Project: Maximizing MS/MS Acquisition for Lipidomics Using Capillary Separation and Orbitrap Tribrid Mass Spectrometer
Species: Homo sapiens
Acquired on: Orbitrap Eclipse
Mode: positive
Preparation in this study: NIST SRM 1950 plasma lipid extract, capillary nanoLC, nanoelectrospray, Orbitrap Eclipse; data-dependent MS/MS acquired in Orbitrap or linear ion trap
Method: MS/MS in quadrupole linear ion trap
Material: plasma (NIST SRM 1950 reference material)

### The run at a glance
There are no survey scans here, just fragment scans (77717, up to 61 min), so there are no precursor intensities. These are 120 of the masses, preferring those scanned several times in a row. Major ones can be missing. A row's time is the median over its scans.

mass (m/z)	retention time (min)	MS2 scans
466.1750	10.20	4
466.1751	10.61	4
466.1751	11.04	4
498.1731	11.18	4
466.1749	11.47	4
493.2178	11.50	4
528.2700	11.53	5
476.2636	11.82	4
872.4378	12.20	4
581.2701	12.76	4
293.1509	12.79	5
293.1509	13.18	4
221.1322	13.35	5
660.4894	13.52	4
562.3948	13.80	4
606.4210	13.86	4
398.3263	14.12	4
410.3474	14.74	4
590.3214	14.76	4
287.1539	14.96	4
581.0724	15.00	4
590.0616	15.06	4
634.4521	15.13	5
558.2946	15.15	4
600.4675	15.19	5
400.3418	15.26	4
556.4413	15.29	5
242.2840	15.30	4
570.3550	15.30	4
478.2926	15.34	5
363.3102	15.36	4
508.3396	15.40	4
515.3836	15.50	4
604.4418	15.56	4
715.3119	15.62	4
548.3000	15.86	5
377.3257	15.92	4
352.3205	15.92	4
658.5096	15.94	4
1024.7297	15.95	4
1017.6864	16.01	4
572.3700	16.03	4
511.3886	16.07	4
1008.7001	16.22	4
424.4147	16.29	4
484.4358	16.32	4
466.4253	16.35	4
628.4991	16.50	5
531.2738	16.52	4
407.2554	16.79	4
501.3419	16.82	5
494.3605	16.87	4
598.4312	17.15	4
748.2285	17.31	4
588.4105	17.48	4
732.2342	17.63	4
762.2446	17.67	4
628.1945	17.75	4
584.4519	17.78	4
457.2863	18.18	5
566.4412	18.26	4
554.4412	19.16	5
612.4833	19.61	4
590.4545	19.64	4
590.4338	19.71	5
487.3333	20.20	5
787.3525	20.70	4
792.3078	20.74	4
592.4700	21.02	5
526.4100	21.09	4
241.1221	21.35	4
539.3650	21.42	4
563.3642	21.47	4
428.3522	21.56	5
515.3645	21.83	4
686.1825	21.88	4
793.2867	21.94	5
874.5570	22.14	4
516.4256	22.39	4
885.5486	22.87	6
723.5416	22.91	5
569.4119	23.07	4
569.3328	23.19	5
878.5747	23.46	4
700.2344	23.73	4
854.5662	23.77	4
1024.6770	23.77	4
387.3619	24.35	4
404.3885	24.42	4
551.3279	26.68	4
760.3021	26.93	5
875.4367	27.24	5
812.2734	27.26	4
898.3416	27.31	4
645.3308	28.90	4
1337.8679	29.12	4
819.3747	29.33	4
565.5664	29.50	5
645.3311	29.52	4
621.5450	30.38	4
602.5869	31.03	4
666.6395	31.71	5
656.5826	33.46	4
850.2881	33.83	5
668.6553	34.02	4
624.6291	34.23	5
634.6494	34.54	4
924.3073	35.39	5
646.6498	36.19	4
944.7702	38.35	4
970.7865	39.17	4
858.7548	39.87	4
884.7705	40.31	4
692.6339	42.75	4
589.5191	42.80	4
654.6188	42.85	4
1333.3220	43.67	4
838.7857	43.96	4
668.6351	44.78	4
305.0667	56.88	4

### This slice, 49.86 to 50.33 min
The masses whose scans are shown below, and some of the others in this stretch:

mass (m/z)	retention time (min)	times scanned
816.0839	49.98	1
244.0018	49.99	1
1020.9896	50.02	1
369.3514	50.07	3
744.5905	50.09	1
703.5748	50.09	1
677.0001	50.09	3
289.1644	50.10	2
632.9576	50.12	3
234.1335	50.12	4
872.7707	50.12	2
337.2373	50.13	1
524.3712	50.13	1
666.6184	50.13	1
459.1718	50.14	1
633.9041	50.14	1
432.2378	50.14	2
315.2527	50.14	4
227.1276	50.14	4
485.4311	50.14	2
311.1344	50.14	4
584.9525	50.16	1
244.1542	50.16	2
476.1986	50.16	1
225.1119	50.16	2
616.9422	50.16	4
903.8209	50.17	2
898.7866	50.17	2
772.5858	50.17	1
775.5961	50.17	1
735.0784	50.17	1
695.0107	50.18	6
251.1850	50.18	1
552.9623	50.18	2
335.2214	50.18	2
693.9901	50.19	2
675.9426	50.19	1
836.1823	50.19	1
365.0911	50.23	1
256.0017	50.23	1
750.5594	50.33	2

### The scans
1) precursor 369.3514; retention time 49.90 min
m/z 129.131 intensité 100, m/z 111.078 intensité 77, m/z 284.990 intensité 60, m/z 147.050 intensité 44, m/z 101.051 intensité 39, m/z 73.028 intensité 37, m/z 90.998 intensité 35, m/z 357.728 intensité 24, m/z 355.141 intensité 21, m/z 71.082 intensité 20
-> Tentative composition C27H45+. Possibly formed in the source. Much of the strong signal is not assigned to this ion.

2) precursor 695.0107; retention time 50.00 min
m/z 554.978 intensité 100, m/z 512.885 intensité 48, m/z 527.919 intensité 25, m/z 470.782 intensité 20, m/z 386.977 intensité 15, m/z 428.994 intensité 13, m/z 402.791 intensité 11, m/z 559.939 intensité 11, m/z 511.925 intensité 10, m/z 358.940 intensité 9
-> Likely inorganic or metal-containing ion.

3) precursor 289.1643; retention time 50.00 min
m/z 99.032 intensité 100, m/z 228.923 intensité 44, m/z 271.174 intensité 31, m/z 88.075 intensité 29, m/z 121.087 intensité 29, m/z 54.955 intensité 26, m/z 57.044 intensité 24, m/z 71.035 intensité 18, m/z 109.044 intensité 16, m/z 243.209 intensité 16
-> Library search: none. No formula scored well.

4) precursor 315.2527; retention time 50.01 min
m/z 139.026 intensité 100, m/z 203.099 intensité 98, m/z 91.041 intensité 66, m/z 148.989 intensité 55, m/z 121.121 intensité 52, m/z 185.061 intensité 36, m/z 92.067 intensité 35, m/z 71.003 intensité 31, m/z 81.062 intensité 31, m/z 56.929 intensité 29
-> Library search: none. No formula scored well.

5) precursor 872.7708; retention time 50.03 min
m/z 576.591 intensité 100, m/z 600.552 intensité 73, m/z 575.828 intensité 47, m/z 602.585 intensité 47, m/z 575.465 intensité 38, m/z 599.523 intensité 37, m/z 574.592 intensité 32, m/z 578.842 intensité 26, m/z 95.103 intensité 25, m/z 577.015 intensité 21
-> Tentative composition C55H102NO6+.

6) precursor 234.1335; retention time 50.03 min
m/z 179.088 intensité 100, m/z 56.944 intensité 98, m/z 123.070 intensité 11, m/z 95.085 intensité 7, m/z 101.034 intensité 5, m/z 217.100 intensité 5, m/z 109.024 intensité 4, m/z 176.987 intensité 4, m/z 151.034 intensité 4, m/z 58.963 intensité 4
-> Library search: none. No formula scored well.

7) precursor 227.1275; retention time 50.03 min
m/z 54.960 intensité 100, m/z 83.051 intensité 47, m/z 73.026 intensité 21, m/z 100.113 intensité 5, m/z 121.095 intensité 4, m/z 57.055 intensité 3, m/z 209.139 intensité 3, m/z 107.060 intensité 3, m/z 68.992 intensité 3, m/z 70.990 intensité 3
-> The ion is C12H19O4+. A better scan would help confirm this. Much of the strong signal is not assigned to this ion.

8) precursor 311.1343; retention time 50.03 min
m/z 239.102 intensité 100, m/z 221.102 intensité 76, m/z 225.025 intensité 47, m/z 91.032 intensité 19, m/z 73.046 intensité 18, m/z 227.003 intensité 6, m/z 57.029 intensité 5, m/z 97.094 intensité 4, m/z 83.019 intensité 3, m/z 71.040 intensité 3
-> Likely siloxane background ion. A better scan would help confirm this.

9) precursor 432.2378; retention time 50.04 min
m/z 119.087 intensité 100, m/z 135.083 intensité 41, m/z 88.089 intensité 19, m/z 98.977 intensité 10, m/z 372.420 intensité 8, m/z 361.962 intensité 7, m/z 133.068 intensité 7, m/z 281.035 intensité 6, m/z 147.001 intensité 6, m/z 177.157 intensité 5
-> Tentative composition C24H34NO6+. Another ion of the same compound would help confirm this.

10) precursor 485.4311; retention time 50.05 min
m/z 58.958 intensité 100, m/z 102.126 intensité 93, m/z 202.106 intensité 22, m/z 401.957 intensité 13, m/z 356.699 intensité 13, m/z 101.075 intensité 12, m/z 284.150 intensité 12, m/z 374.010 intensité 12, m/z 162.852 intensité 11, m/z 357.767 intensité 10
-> Tentative composition C28H57N2O4+. Another ion of the same compound would help confirm this. Much of the strong signal is not assigned to this ion.

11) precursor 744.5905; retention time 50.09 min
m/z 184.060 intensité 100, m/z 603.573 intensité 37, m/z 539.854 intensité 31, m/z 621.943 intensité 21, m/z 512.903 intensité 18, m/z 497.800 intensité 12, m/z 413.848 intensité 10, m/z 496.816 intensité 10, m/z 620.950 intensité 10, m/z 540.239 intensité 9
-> Tentative composition C42H83NO7P+.

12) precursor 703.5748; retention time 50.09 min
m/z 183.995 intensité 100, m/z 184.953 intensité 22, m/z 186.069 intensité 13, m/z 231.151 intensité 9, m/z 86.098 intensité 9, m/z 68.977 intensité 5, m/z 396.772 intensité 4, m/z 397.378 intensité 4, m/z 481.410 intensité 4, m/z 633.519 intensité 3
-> Tentative composition C39H80N2O6P+.

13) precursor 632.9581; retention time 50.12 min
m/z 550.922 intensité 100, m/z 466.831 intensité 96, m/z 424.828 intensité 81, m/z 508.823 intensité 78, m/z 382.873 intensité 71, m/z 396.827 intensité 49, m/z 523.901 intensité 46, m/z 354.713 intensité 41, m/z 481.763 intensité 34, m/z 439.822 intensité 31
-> Likely inorganic or metal-containing ion.

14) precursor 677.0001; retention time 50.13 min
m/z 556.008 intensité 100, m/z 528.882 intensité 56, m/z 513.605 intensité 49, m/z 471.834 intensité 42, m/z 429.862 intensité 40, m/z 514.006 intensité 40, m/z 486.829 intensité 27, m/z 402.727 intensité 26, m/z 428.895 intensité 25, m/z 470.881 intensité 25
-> Likely inorganic or metal-containing ion.

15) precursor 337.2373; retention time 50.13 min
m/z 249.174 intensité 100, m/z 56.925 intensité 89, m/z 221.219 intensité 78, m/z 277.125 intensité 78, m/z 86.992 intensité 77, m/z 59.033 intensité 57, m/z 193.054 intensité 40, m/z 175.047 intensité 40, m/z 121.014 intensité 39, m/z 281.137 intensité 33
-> Tentative composition C20H33O4+. Much of the strong signal is not assigned to this ion.

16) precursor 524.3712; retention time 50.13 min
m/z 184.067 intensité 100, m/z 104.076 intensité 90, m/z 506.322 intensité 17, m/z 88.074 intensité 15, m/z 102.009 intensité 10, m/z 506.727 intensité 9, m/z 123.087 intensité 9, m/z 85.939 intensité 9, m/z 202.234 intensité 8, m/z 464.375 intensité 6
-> The ion is C26H55NO7P+.

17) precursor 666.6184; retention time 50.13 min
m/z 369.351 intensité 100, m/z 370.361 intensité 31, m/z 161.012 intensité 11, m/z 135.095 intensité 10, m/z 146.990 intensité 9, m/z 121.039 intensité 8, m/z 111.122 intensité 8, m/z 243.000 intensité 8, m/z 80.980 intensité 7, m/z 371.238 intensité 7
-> [M+NH4]+ of CE 18:2, C45H76O2 (rule-based lipid annotation).
Assigned peaks:
  369.351: C27H45+

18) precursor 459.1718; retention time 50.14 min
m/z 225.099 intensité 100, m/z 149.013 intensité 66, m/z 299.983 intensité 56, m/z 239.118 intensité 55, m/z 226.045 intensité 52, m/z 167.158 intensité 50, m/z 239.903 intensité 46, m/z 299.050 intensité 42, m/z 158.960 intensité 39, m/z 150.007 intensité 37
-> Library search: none. No formula scored well.

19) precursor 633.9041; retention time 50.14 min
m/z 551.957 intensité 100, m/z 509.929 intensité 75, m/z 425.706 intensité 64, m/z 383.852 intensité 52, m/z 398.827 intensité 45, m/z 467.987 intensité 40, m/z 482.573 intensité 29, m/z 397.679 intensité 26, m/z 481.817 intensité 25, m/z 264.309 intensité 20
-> Likely inorganic or metal-containing ion.

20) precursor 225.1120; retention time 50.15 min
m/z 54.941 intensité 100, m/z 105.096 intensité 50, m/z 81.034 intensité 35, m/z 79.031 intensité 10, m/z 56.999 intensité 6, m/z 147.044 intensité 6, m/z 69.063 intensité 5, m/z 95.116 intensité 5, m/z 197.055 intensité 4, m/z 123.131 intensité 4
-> The ion is C12H17O4+. A better scan would help confirm this.

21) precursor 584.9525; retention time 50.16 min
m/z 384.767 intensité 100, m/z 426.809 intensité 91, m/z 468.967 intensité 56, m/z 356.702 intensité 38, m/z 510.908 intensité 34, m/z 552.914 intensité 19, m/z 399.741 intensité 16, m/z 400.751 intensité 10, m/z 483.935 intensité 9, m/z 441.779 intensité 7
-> Likely inorganic or metal-containing ion.

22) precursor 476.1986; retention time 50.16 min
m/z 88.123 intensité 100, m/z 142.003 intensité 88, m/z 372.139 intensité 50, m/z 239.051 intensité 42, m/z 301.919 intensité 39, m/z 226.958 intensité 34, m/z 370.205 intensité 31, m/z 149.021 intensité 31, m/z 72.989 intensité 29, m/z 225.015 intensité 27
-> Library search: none. No formula scored well.

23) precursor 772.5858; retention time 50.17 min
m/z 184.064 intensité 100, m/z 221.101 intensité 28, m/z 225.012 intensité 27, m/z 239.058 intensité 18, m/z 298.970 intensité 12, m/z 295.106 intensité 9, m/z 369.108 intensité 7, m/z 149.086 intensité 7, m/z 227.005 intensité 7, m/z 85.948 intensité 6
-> Tentative composition C43H83NO8P+.

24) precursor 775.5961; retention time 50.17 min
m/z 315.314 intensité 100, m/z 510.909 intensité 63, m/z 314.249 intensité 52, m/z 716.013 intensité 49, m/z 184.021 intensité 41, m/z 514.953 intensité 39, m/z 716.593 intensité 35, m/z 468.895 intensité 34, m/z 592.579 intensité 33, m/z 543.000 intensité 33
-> Tentative composition C42H84N2O8P+. Much of the strong signal is not assigned to this ion.

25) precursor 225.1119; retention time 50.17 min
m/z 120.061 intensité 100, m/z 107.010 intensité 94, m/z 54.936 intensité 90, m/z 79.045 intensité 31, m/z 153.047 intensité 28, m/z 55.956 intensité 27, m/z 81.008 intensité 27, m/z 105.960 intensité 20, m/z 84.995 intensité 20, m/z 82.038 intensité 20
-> The ion is C12H17O4+. A better scan would help confirm this. Much of the strong signal is not assigned to this ion.

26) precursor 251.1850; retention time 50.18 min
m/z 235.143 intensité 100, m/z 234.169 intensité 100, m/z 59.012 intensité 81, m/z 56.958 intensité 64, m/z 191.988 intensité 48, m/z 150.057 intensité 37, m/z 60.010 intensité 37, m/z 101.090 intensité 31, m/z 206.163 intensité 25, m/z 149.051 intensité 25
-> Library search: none. No formula scored well. Precursor loses CH3NO to 206.163.

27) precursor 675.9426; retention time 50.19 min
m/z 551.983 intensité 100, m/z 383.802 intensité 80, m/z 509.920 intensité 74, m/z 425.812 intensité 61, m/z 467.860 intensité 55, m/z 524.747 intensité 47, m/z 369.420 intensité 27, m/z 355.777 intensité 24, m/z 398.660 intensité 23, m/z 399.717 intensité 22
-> Likely inorganic or metal-containing ion.

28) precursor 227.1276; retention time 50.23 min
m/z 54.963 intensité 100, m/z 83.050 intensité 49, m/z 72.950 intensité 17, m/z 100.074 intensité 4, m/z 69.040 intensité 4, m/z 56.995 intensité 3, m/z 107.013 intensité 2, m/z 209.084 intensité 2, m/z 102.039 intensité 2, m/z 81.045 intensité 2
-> The ion is C12H19O4+. A better scan would help confirm this. Much of the strong signal is not assigned to this ion.

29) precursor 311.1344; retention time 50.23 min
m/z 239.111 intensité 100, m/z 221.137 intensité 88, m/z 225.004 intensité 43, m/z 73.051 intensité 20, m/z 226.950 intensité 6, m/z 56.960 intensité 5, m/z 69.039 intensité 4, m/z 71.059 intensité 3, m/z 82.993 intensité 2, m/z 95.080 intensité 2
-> Likely siloxane background ion. A better scan would help confirm this.

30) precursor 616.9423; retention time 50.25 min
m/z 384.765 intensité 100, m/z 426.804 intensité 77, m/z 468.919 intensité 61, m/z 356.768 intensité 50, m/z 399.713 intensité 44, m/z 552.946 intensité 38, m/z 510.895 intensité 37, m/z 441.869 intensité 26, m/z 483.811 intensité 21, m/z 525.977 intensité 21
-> Likely inorganic or metal-containing ion.

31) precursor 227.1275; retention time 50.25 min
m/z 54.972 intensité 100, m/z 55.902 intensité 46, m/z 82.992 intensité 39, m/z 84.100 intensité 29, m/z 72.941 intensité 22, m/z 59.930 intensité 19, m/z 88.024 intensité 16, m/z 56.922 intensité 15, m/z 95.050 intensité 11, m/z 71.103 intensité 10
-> The ion is C12H19O4+. A better scan would help confirm this. Much of the strong signal is not assigned to this ion.

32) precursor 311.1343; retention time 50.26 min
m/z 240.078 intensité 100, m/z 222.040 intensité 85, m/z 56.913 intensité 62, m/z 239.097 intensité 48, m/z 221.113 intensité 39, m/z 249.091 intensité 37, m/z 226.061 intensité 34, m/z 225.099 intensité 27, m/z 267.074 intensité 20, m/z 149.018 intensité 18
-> Likely siloxane background ion. A better scan would help confirm this.

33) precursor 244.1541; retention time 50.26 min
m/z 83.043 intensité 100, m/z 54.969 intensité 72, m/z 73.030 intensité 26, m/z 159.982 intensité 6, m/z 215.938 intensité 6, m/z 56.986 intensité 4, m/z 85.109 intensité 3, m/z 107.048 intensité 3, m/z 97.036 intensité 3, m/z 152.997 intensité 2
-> The ion is C12H22NO4+. A better scan would help confirm this. Much of the strong signal is not assigned to this ion.

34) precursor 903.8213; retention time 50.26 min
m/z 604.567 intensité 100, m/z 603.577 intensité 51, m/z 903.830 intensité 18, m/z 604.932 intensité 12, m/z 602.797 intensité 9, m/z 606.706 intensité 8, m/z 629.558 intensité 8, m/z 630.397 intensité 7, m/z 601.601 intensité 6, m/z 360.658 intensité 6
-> Tentative composition C57H108NO6+. What was isolated is the M+1 isotope of that ion.

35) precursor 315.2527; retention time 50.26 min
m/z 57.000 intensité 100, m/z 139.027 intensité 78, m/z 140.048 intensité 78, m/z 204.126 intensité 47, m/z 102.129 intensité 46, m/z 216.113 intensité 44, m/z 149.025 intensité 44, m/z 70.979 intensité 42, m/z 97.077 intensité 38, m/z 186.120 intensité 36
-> Tentative composition C18H35O4+. A better scan would help confirm this. Much of the strong signal is not assigned to this ion.

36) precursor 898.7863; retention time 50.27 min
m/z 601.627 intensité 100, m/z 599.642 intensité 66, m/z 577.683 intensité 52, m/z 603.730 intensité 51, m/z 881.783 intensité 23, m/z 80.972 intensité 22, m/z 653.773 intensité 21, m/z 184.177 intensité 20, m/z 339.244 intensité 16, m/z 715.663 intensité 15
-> The ion is C57H104NO6+.

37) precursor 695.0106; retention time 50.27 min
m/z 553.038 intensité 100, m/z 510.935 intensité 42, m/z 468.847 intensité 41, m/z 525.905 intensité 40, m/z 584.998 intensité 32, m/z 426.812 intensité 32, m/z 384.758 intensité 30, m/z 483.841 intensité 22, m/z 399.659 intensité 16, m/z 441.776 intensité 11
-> Likely inorganic or metal-containing ion.

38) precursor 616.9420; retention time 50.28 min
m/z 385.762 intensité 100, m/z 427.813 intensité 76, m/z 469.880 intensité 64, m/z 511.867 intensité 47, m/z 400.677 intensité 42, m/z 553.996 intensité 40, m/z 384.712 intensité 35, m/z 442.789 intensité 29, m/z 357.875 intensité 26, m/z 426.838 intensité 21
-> Likely inorganic or metal-containing ion.

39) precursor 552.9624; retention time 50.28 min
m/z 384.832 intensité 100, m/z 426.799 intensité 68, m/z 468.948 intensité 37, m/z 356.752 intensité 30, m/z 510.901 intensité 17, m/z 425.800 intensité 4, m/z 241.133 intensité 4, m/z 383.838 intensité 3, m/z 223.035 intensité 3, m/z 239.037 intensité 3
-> Likely inorganic or metal-containing ion.

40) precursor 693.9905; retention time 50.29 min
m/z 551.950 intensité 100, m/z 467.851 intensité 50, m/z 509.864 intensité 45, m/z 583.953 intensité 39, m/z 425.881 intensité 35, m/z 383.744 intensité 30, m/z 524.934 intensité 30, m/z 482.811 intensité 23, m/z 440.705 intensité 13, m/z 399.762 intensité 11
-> Likely inorganic or metal-containing ion.

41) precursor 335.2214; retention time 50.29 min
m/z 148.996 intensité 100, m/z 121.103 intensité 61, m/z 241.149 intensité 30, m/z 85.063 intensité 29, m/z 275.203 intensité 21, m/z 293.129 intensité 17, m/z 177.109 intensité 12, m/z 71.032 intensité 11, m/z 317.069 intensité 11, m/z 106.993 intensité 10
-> Tentative composition C20H31O4+.

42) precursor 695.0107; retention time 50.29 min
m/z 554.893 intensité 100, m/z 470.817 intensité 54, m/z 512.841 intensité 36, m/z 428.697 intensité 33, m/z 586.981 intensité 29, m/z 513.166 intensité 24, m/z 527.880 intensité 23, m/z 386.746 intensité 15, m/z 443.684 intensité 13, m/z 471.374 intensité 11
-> Likely inorganic or metal-containing ion.

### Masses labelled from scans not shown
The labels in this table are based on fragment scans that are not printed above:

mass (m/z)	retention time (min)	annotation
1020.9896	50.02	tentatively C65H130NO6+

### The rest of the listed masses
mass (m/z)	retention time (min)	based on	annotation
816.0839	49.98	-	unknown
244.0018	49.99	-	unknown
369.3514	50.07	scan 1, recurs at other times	tentatively C27H45+ (the spectrum may be mixed) (perhaps background, or a peak's tail)
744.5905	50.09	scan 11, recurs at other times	tentatively C42H83NO7P+ (perhaps background, or a peak's tail)
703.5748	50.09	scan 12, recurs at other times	tentatively C39H80N2O6P+ (perhaps background, or a peak's tail)
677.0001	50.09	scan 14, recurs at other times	probably an inorganic or metal-containing ion (perhaps background, or a peak's tail)
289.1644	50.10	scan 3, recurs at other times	unknown (perhaps background, or a peak's tail)
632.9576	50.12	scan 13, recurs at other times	probably an inorganic or metal-containing ion (perhaps background, or a peak's tail)
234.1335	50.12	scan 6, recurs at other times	unknown (perhaps background, or a peak's tail)
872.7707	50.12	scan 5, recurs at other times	tentatively C55H102NO6+ (perhaps background, or a peak's tail)
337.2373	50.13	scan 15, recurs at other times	tentatively C20H33O4+ (the spectrum may be mixed) (perhaps background, or a peak's tail)
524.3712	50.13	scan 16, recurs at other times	probably C26H55NO7P+ (perhaps background, or a peak's tail)
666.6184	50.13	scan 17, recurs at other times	CE 18:2, C45H76O2 [M+NH4]+ (perhaps background, or a peak's tail)
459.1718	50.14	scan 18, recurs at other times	unknown (perhaps background, or a peak's tail)
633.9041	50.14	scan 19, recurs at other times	probably an inorganic or metal-containing ion (perhaps background, or a peak's tail)
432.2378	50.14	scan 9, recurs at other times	tentatively C24H34NO6+ (perhaps background, or a peak's tail)
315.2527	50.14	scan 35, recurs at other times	tentatively C18H35O4+ (the spectrum may be mixed) (perhaps background, or a peak's tail)
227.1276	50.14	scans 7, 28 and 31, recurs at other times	probably C12H19O4+ (the spectrum may be mixed) (perhaps background, or a peak's tail)
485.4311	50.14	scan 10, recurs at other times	tentatively C28H57N2O4+ (the spectrum may be mixed) (perhaps background, or a peak's tail)
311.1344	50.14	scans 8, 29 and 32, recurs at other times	probably a siloxane background ion (perhaps background, or a peak's tail)
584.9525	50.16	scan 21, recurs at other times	probably an inorganic or metal-containing ion (perhaps background, or a peak's tail)
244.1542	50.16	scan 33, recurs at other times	probably C12H22NO4+ (the spectrum may be mixed) (perhaps background, or a peak's tail)
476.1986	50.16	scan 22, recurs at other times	unknown (perhaps background, or a peak's tail)
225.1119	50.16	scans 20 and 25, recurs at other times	probably C12H17O4+ (perhaps background, or a peak's tail)
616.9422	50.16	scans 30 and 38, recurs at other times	probably an inorganic or metal-containing ion (perhaps background, or a peak's tail)
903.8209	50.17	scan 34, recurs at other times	perhaps an isotope peak of C57H108NO6+ (perhaps background, or a peak's tail)
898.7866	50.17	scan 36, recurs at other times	probably C57H104NO6+ (perhaps background, or a peak's tail)
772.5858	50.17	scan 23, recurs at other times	tentatively C43H83NO8P+ (perhaps background, or a peak's tail)
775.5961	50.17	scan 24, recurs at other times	tentatively C42H84N2O8P+ (the spectrum may be mixed) (perhaps background, or a peak's tail)
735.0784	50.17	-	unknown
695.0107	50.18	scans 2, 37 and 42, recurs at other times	probably an inorganic or metal-containing ion (perhaps background, or a peak's tail)
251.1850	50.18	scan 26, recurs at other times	unknown (perhaps background, or a peak's tail)
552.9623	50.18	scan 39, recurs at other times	probably an inorganic or metal-containing ion (perhaps background, or a peak's tail)
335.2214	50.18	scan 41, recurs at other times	tentatively C20H31O4+ (perhaps background, or a peak's tail)
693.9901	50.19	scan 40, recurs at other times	probably an inorganic or metal-containing ion (perhaps background, or a peak's tail)
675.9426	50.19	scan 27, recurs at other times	probably an inorganic or metal-containing ion (perhaps background, or a peak's tail)
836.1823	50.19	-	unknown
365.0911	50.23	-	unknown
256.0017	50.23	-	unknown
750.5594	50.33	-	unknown